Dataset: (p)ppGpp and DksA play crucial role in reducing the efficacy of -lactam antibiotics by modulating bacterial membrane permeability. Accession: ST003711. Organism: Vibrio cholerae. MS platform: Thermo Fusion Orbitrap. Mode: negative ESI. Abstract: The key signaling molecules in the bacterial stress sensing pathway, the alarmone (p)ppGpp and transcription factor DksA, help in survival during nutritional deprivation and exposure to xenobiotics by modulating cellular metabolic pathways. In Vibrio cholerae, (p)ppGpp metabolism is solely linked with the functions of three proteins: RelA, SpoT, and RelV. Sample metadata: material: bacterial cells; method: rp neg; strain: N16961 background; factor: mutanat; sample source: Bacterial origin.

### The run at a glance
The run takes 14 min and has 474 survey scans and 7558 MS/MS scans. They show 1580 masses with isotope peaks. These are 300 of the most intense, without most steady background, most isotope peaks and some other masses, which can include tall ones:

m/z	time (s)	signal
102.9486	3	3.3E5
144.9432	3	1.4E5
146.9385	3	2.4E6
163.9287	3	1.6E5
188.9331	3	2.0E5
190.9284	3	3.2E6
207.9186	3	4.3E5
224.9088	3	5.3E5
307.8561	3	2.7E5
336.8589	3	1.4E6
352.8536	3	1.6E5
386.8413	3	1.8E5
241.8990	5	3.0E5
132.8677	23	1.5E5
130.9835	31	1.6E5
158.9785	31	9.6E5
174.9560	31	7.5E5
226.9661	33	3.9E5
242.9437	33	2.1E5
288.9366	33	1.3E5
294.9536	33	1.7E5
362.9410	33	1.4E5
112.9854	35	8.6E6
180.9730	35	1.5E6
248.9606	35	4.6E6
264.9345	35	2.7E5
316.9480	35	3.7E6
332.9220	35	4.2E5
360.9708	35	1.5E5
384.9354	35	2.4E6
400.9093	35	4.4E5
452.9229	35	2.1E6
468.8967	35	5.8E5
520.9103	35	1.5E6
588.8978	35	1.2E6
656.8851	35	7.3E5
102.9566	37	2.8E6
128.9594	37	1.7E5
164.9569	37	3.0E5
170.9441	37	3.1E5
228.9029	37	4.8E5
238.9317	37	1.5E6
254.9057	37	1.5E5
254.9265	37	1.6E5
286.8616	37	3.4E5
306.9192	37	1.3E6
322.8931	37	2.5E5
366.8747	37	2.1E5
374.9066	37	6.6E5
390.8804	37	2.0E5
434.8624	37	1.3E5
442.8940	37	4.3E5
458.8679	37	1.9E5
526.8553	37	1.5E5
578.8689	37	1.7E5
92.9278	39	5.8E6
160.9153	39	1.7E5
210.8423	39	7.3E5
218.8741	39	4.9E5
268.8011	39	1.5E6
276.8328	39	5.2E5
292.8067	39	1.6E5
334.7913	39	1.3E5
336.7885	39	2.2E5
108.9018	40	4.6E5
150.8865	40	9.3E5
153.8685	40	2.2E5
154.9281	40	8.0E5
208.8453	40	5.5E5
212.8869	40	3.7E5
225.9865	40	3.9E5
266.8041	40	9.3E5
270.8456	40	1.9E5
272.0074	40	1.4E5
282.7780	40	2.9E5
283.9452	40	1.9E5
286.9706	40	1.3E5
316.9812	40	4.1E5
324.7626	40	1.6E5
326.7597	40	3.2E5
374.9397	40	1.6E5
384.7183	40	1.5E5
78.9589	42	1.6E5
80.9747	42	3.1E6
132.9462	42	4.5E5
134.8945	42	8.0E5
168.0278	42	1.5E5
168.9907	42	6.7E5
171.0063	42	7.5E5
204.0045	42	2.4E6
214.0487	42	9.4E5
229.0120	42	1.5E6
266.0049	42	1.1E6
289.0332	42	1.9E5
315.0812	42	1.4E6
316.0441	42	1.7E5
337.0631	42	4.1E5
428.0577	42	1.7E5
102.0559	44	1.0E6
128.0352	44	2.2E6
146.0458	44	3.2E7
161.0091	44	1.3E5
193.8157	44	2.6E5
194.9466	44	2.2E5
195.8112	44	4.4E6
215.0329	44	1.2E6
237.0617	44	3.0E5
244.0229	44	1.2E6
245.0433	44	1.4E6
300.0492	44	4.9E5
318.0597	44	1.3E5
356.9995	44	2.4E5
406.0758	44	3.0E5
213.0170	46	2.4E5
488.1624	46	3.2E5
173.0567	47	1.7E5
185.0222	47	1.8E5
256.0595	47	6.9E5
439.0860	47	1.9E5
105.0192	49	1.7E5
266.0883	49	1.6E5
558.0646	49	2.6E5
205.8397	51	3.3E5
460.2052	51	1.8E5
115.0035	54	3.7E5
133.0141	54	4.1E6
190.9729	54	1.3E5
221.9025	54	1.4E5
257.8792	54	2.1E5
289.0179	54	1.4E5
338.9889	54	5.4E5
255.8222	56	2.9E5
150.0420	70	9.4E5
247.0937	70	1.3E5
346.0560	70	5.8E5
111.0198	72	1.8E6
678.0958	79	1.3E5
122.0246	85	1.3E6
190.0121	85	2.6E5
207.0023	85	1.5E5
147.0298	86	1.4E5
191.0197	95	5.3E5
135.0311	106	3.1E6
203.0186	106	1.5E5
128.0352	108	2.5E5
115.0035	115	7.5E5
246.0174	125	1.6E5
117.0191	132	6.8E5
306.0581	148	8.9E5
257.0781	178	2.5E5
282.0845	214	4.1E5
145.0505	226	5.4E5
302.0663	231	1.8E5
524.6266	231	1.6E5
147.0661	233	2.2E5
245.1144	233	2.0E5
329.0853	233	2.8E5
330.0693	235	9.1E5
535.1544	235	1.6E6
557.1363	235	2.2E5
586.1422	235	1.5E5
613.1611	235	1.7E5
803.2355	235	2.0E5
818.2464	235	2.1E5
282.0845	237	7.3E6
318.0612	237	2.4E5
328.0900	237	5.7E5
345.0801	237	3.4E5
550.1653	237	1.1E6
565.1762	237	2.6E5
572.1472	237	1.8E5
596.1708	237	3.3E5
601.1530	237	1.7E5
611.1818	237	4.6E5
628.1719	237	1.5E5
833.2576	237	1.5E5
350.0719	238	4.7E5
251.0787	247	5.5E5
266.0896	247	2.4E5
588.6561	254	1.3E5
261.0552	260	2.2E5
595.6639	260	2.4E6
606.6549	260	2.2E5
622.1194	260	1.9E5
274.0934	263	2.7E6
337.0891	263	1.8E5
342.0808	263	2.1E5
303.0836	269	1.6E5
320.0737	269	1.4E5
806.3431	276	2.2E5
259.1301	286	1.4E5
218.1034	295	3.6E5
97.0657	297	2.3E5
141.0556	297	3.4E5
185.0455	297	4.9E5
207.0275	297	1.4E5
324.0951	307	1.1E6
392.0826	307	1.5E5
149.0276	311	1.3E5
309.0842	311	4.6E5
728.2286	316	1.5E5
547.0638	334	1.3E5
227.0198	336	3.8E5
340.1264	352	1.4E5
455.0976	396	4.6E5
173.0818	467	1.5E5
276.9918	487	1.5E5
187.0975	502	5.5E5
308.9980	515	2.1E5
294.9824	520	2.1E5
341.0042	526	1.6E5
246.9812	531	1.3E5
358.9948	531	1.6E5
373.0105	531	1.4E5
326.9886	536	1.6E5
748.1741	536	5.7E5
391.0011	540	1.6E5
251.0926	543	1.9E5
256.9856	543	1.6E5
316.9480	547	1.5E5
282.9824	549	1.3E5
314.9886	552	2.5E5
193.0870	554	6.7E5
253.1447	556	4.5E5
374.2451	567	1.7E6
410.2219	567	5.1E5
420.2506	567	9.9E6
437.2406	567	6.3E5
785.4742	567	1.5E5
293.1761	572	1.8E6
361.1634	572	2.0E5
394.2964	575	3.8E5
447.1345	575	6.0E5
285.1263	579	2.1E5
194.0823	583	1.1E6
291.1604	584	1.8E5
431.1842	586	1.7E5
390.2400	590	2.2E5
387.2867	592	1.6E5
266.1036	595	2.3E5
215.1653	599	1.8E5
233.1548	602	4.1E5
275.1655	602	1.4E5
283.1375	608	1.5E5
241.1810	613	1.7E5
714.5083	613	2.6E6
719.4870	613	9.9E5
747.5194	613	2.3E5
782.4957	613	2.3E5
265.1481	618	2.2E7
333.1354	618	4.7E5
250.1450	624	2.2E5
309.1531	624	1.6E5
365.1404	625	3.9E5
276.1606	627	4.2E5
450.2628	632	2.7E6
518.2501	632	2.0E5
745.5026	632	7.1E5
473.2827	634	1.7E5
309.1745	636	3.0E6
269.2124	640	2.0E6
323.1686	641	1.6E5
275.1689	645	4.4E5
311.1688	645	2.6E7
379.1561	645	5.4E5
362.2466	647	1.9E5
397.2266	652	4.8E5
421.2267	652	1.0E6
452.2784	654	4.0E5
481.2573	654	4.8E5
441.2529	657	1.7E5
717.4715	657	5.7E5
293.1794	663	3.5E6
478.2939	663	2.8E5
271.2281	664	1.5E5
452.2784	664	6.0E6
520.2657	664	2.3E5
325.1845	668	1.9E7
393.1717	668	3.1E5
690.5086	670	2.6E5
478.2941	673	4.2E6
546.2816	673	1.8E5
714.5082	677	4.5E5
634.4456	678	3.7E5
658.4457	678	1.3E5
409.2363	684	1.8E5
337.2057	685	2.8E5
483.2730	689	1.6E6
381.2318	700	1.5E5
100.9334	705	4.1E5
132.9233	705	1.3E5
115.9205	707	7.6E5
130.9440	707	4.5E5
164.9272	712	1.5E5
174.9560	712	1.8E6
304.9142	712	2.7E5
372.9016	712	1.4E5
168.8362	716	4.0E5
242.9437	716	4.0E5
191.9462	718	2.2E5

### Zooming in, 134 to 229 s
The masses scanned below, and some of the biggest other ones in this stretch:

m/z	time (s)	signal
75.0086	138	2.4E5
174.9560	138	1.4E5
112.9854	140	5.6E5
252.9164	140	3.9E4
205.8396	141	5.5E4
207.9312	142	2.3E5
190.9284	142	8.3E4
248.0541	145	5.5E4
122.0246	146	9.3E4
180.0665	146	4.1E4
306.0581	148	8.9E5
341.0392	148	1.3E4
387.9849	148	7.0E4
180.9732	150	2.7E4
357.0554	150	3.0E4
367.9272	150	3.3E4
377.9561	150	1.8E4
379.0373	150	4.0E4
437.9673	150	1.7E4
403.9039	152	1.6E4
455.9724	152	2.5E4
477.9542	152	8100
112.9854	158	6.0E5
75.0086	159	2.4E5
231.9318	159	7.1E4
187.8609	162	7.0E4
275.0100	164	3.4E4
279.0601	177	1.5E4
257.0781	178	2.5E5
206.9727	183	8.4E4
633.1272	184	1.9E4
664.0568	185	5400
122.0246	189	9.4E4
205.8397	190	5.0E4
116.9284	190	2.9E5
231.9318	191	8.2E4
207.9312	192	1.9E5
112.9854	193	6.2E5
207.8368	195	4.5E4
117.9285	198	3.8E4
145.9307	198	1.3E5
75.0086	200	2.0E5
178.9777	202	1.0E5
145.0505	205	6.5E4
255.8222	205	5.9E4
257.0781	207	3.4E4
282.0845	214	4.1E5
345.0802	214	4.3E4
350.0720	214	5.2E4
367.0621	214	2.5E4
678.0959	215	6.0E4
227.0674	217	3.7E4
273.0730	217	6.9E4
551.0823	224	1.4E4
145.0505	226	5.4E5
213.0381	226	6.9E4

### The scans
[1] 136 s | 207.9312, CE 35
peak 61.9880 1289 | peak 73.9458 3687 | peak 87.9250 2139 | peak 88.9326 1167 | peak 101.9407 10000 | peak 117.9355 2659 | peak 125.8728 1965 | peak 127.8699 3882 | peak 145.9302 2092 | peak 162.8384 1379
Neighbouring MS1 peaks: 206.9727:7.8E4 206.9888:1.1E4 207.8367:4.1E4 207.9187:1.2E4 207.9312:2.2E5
Likely inorganic or metal-containing ion. Estimated probability 0.80.

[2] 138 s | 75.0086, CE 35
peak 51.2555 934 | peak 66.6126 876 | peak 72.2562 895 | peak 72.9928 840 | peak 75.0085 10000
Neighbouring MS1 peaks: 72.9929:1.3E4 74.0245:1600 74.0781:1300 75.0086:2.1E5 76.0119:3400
Composition C2H3O3-; not identified further. This scan alone may not settle the call.

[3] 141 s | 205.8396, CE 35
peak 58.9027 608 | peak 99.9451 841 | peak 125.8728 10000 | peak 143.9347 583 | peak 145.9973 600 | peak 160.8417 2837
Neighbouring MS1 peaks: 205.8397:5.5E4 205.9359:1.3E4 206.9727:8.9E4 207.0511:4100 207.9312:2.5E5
Likely inorganic or metal-containing ion. Estimated probability 0.80.

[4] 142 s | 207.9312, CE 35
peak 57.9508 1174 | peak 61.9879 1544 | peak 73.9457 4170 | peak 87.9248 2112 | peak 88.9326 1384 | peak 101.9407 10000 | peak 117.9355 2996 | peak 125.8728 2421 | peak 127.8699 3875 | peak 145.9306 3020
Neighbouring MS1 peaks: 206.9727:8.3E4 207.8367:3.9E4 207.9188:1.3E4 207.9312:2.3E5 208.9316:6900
Likely inorganic or metal-containing ion. Estimated probability 0.80.

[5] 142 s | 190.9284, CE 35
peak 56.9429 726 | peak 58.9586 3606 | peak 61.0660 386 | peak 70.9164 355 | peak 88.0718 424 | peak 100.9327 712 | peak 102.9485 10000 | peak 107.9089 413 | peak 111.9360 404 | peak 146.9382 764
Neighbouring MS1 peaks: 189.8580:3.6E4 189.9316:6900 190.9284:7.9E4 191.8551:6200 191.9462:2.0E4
Likely inorganic or metal-containing ion. Estimated probability 0.80.

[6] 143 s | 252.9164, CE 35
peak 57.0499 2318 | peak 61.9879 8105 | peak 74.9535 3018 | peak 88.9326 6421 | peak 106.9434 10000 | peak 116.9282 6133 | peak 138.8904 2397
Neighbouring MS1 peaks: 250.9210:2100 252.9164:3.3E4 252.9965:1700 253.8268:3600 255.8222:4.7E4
Likely inorganic or metal-containing ion. Estimated probability 0.80.

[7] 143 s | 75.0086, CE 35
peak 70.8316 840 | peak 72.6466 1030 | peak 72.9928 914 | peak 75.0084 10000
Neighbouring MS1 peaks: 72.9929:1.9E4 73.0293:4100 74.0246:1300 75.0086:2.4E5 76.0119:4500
Composition C2H3O3-; not identified further. This scan alone may not settle the call.

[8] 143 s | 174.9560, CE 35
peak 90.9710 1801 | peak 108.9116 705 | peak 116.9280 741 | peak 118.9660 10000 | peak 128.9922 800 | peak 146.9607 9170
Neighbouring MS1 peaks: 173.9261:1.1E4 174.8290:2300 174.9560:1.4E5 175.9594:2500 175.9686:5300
Probably not a sample metabolite as such: calcium adduct ion, CaC3H3O6-. Estimated probability 0.89.

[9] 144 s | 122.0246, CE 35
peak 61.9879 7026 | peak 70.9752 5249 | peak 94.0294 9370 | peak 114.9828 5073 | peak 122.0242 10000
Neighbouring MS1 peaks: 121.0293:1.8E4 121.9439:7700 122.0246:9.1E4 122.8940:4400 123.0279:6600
Tentative composition C6H4NO2-. This scan alone may not settle the call.

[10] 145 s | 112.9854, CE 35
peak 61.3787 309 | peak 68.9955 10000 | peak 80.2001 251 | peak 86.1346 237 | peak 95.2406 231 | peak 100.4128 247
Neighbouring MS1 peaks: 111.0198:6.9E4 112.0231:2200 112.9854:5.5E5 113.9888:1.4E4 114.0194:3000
[M-H]- of C2HF3O2, probably Trifluoroacetic acid, O=C(O)C(F)(F)F. This scan alone may not settle the call. Estimated probability 0.76.
Candidates for C2HF3O2 [M-H]-, with the chance of each: Trifluoroacetic acid, O=C(O)C(F)(F)F: 0.76; other: 0.24
Peaks: 68.9955 CF3- loss of CO2

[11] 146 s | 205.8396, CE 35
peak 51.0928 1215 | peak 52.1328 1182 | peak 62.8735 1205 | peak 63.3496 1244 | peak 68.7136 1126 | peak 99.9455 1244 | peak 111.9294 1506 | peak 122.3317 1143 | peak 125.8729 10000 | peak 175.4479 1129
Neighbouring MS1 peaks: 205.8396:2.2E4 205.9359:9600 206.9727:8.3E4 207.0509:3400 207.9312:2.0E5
Likely inorganic or metal-containing ion. This scan alone may not settle the call. Estimated probability 0.78.

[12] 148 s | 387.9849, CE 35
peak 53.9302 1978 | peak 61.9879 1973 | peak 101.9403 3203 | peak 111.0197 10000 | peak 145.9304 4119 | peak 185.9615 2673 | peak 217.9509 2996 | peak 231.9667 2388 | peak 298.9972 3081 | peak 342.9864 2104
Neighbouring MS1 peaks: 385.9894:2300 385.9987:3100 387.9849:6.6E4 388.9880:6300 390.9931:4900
Likely inorganic or metal-containing ion. Estimated probability 0.65.

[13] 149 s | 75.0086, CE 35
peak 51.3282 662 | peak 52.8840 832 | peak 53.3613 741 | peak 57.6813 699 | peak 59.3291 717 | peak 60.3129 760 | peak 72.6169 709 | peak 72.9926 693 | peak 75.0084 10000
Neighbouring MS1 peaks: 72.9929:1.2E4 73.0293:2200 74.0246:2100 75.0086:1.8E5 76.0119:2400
Composition C2H3O3-; not identified further. This scan alone may not settle the call.

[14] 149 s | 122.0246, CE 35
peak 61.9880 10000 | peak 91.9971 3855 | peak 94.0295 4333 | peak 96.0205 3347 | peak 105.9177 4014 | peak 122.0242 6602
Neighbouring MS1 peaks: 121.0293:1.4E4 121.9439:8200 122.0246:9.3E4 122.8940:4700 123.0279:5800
Tentative composition C6H4NO2-. This scan alone may not settle the call. Much of the strong signal is not assigned to this ion.

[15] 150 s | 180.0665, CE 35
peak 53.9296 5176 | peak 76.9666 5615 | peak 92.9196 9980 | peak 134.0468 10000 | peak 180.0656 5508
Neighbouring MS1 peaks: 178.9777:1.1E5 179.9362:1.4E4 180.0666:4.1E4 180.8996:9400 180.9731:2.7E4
Composition C9H10NO3-; not identified further. This scan alone may not settle the call. Much of the strong signal is not assigned to this ion.

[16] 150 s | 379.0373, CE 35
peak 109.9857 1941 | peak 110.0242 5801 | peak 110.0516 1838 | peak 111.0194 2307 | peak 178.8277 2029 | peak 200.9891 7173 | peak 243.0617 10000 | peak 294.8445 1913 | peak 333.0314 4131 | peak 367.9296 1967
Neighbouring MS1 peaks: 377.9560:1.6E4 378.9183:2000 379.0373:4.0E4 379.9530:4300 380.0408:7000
Tentative formulas, best first: C12H16N2O8PS-, score 0.10. Losses from the precursor: CH2O2 to 333.0314.

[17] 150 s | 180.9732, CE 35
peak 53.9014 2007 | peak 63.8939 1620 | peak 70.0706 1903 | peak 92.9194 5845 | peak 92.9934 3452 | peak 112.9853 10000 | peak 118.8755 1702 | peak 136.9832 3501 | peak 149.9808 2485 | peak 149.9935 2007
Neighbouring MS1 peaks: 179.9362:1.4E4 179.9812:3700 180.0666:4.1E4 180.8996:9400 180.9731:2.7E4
Likely inorganic or metal-containing ion. Estimated probability 0.80.

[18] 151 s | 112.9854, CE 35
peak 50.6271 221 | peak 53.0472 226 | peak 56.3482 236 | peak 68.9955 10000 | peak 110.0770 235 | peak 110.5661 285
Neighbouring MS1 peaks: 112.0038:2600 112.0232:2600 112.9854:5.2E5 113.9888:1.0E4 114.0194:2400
Tentatively Trifluoroacetic acid, O=C(O)C(F)(F)F (C2HF3O2, [M-H]-). Estimated probability 0.55.
Candidates for C2HF3O2 [M-H]-, with the chance of each: Trifluoroacetic acid, O=C(O)C(F)(F)F: 0.55; other: 0.45
Peaks: 68.9955 CF3- loss of CO2

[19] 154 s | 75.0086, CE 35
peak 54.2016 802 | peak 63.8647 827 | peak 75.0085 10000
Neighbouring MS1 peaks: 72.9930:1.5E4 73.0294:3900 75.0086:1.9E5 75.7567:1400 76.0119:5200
Composition C2H3O3-; not identified further. This scan alone may not settle the call.

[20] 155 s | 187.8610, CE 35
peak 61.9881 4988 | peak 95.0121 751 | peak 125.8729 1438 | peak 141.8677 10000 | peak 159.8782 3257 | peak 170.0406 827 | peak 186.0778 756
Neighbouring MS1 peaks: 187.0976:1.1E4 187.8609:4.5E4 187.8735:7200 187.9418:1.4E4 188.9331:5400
Likely inorganic or metal-containing ion. Estimated probability 0.80.

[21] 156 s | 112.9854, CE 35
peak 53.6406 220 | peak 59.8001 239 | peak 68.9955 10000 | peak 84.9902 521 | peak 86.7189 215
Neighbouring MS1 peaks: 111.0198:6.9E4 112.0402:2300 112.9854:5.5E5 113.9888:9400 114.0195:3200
[M-H]- of C2HF3O2, probably Trifluoroacetic acid, O=C(O)C(F)(F)F. Estimated probability 0.81.
Candidates for C2HF3O2 [M-H]-, with the chance of each: Trifluoroacetic acid, O=C(O)C(F)(F)F: 0.81; other: 0.19
Peaks: 68.9955 CF3- loss of CO2; 84.9902 CF3O- loss of CO

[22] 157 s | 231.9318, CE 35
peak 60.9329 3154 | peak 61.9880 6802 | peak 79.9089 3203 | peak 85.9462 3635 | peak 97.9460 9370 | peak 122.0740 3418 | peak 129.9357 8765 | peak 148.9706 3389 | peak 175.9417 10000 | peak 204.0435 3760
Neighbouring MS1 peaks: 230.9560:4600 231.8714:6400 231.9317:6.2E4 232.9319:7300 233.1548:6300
Likely inorganic or metal-containing ion. Estimated probability 0.65.

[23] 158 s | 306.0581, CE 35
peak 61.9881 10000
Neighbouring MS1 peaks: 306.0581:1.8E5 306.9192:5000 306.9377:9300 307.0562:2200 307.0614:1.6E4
Precursor ion composition C9H12N3O9-; no structure assigned.

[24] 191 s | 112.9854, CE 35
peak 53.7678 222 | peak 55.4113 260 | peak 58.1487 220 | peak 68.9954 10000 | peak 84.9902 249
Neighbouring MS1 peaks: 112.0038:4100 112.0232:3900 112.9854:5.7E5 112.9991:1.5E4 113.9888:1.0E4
[M-H]- of C2HF3O2, probably Trifluoroacetic acid, O=C(O)C(F)(F)F. Estimated probability 0.81.
Candidates for C2HF3O2 [M-H]-, with the chance of each: Trifluoroacetic acid, O=C(O)C(F)(F)F: 0.81; other: 0.19
Peaks: 68.9954 CF3- loss of CO2

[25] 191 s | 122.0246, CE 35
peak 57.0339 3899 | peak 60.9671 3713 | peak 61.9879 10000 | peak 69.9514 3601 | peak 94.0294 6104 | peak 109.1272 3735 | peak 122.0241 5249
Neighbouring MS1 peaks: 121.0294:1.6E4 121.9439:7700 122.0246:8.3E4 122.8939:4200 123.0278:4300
Tentative composition C6H4NO2-. This scan alone may not settle the call. Much of the strong signal is not assigned to this ion.

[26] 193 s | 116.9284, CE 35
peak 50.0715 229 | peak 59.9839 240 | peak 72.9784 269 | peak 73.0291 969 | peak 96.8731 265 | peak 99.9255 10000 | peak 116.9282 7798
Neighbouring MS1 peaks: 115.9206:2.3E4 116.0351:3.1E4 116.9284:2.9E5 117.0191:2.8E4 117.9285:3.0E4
Likely inorganic or metal-containing ion. Estimated probability 0.65.

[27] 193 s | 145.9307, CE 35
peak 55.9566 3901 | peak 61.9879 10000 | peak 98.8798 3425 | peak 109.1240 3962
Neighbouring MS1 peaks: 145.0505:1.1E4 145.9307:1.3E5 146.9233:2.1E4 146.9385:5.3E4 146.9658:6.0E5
Likely inorganic or metal-containing ion. Estimated probability 0.65.

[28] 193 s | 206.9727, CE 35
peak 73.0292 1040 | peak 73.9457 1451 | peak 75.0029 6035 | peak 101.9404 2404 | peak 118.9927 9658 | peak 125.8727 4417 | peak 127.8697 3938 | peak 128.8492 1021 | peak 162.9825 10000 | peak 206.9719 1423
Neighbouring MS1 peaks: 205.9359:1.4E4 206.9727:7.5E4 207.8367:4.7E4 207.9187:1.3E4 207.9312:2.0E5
Likely inorganic or metal-containing ion. Estimated probability 0.80.

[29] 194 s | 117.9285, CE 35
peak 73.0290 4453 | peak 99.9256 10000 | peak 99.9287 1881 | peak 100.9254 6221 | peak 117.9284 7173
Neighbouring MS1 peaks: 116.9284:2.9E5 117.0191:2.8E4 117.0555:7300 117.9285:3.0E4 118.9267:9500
Likely inorganic or metal-containing ion. Estimated probability 0.80.

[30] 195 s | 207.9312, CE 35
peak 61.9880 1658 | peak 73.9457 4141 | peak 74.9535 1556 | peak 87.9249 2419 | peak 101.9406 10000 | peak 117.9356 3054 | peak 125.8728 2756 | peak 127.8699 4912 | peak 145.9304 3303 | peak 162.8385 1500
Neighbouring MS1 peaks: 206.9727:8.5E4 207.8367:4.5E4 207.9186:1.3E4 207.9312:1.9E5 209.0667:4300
Likely inorganic or metal-containing ion. Estimated probability 0.80.

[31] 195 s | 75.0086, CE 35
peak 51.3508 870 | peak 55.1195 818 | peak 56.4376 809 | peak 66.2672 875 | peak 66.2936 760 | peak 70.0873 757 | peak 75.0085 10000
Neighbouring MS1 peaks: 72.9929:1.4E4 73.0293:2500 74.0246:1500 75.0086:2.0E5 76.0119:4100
Composition C2H3O3-; not identified further. This scan alone may not settle the call.

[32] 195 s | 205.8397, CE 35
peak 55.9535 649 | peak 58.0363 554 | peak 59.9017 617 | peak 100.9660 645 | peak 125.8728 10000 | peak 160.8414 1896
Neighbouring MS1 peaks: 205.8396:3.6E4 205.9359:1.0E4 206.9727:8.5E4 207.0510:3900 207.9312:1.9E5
Likely inorganic or metal-containing ion. This scan alone may not settle the call. Estimated probability 0.78.

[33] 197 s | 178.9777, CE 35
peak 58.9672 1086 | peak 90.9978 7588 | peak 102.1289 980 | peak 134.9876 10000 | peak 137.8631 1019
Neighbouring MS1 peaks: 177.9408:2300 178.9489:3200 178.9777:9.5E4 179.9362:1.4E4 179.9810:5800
Losses from the precursor: CO2 to 134.9876.

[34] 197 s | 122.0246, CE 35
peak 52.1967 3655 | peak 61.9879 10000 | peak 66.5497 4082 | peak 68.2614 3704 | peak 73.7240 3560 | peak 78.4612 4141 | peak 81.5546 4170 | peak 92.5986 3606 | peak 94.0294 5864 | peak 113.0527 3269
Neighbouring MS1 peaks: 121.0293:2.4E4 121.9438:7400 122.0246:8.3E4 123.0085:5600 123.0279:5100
Tentative composition C6H4NO2-. This scan alone may not settle the call. Much of the strong signal is not assigned to this ion.

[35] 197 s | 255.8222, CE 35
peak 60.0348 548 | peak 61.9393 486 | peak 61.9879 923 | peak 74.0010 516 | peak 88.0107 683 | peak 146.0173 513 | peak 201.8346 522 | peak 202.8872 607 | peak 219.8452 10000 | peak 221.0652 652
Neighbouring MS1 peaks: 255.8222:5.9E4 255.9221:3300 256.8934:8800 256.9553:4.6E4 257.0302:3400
Likely inorganic or metal-containing ion. This scan alone may not settle the call. Estimated probability 0.78.

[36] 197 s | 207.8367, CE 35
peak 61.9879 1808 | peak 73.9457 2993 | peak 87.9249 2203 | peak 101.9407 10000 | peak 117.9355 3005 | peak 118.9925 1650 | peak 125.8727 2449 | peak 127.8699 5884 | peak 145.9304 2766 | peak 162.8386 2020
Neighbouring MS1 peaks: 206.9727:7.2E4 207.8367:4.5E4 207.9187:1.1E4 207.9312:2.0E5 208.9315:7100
Likely inorganic or metal-containing ion. Estimated probability 0.80. The spectrum may be mixed.

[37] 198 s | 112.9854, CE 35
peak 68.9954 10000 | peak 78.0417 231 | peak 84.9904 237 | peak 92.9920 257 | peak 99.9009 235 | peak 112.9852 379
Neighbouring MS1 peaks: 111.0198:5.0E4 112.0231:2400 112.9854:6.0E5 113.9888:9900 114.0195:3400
Tentatively Trifluoroacetic acid, O=C(O)C(F)(F)F (C2HF3O2, [M-H]-). Estimated probability 0.58.
Candidates for C2HF3O2 [M-H]-, with the chance of each: Trifluoroacetic acid, O=C(O)C(F)(F)F: 0.58; other: 0.42
Peaks: 68.9954 CF3- loss of CO2; 112.9852 C2F3O2- precursor

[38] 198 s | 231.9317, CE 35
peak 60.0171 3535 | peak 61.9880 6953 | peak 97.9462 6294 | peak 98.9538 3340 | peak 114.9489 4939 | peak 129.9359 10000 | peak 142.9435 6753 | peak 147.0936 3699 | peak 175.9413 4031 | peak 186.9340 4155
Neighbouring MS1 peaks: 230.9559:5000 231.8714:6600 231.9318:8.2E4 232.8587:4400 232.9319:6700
Likely inorganic or metal-containing ion. Estimated probability 0.80.

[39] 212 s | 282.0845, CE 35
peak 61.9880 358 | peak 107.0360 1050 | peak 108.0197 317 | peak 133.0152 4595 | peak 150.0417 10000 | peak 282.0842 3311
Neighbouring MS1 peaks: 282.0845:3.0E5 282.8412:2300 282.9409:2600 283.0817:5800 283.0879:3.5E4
[M-H]- of Guanosine (C10H13N5O5); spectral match. Nc1nc(=O)c2ncn(C3OC(CO)C(O)C3O)c2[nH]1.
Peaks: 107.0360 C4H3N4- loss of C6H9NO5; 108.0197 C4H2N3O- loss of C6H10N2O4; 150.0417 C5H4N5O- loss of C5H8O4; 282.0842 C10H12N5O5- precursor

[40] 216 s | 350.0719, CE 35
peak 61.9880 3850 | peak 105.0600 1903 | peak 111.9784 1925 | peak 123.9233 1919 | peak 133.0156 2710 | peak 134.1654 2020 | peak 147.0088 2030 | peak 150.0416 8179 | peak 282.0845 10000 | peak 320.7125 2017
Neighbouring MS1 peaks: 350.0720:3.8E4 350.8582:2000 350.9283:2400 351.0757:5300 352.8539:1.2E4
Appears at about the same time as scan 39, and together they fit one molecule, C10H13N5O5, as [M-H]- there and [M-H+HCOONa]- here. So this ion is probably C11H13N5NaO7-.
Peaks: 150.0416 C5H4N5O-; 282.0845 C10H12N5O5- loss of CHNaO2

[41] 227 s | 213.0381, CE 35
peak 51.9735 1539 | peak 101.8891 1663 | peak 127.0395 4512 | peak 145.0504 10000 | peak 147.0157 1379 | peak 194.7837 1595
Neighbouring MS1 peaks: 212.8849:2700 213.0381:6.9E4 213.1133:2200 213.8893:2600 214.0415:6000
C7H10NaO6-; most likely C6H10O4 as [M-H+HCOONa]-. No structure assigned. This ion alone may not settle the call. Estimated probability 0.92.
Peaks: 127.0395 C6H7O3- loss of CH3NaO3; 145.0504 C6H9O4- loss of CHNaO2

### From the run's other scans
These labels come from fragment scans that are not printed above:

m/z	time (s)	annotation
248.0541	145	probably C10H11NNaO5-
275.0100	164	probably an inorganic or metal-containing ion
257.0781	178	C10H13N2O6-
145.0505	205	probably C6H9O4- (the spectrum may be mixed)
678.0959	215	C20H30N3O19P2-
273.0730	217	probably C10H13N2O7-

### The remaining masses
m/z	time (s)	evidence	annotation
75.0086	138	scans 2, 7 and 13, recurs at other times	probably C2H3O3- (perhaps background, or a peak's tail)
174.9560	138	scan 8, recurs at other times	probably a calcium adduct ion (perhaps background, or a peak's tail)
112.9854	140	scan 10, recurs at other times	likely Trifluoroacetic acid, C2HF3O2 [M-H]-, usually a lab contaminant (perhaps background, or a peak's tail)
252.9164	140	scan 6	probably an inorganic or metal-containing ion
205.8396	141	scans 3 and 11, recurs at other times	probably an inorganic or metal-containing ion (perhaps background, or a peak's tail)
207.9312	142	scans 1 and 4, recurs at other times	probably an inorganic or metal-containing ion (perhaps background, or a peak's tail)
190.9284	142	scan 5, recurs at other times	probably an inorganic or metal-containing ion (perhaps background, or a peak's tail)
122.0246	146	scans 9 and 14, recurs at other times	tentatively C6H4NO2- (perhaps background, or a peak's tail)
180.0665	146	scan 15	probably C9H10NO3- (the spectrum may be mixed)
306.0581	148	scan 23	C9H12N3O9-
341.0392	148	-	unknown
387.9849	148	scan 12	probably an inorganic or metal-containing ion
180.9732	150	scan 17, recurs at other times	probably an inorganic or metal-containing ion (perhaps background, or a peak's tail)
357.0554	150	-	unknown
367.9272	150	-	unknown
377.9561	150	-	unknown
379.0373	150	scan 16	unknown
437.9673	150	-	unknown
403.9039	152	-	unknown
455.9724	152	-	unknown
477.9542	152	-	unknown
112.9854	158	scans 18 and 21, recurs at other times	likely Trifluoroacetic acid, C2HF3O2 [M-H]-, usually a lab contaminant (perhaps background, or a peak's tail)
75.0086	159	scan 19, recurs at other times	probably C2H3O3- (perhaps background, or a peak's tail)
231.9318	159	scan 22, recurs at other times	probably an inorganic or metal-containing ion (perhaps background, or a peak's tail)
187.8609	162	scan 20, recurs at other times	probably an inorganic or metal-containing ion (perhaps background, or a peak's tail)
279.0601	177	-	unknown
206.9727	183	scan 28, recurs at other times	probably an inorganic or metal-containing ion (perhaps background, or a peak's tail)
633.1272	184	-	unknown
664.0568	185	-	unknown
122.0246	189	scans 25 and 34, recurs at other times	tentatively C6H4NO2- (the spectrum may be mixed) (perhaps background, or a peak's tail)
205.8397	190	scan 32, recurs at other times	probably an inorganic or metal-containing ion (perhaps background, or a peak's tail)
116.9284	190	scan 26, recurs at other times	probably an inorganic or metal-containing ion (perhaps background, or a peak's tail)
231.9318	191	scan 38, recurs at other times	probably an inorganic or metal-containing ion (perhaps background, or a peak's tail)
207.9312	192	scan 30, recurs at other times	probably an inorganic or metal-containing ion (perhaps background, or a peak's tail)
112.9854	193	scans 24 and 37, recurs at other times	likely Trifluoroacetic acid, C2HF3O2 [M-H]-, usually a lab contaminant (perhaps background, or a peak's tail)
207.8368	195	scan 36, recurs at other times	probably an inorganic or metal-containing ion (perhaps background, or a peak's tail)
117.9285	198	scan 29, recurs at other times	probably an inorganic or metal-containing ion (perhaps background, or a peak's tail)
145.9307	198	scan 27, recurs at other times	probably an inorganic or metal-containing ion (perhaps background, or a peak's tail)
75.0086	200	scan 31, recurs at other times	probably C2H3O3- (perhaps background, or a peak's tail)
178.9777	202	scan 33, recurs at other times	unknown (perhaps background, or a peak's tail)
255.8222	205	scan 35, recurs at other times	probably an inorganic or metal-containing ion (perhaps background, or a peak's tail)
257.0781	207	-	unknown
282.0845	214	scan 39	putatively Guanosine, C10H13N5O5 [M-H]-
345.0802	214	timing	probably [M+NO3]- of the molecule that gives 282.0845 (putatively Guanosine)
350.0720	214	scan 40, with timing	probably [M-H+HCOONa]- of the molecule that gives 282.0845 (putatively Guanosine)
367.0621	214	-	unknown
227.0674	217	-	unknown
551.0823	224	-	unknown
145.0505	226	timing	probably [M-H]- of the molecule that gives 213.0381 (C6H10O4)
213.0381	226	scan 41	probably C6H10O4 [M-H+HCOONa]-

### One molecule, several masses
- At 214 s, 3 masses probably come from one molecule, putatively Guanosine (C10H13N5O5): 282.0845 [M-H]-, 345.0802 [M+NO3]- and 350.0720 [M-H+HCOONa]-.
- At 226 s, 2 masses probably come from one molecule, C6H10O4: 213.0381 [M-H+HCOONa]- and 145.0505 [M-H]-.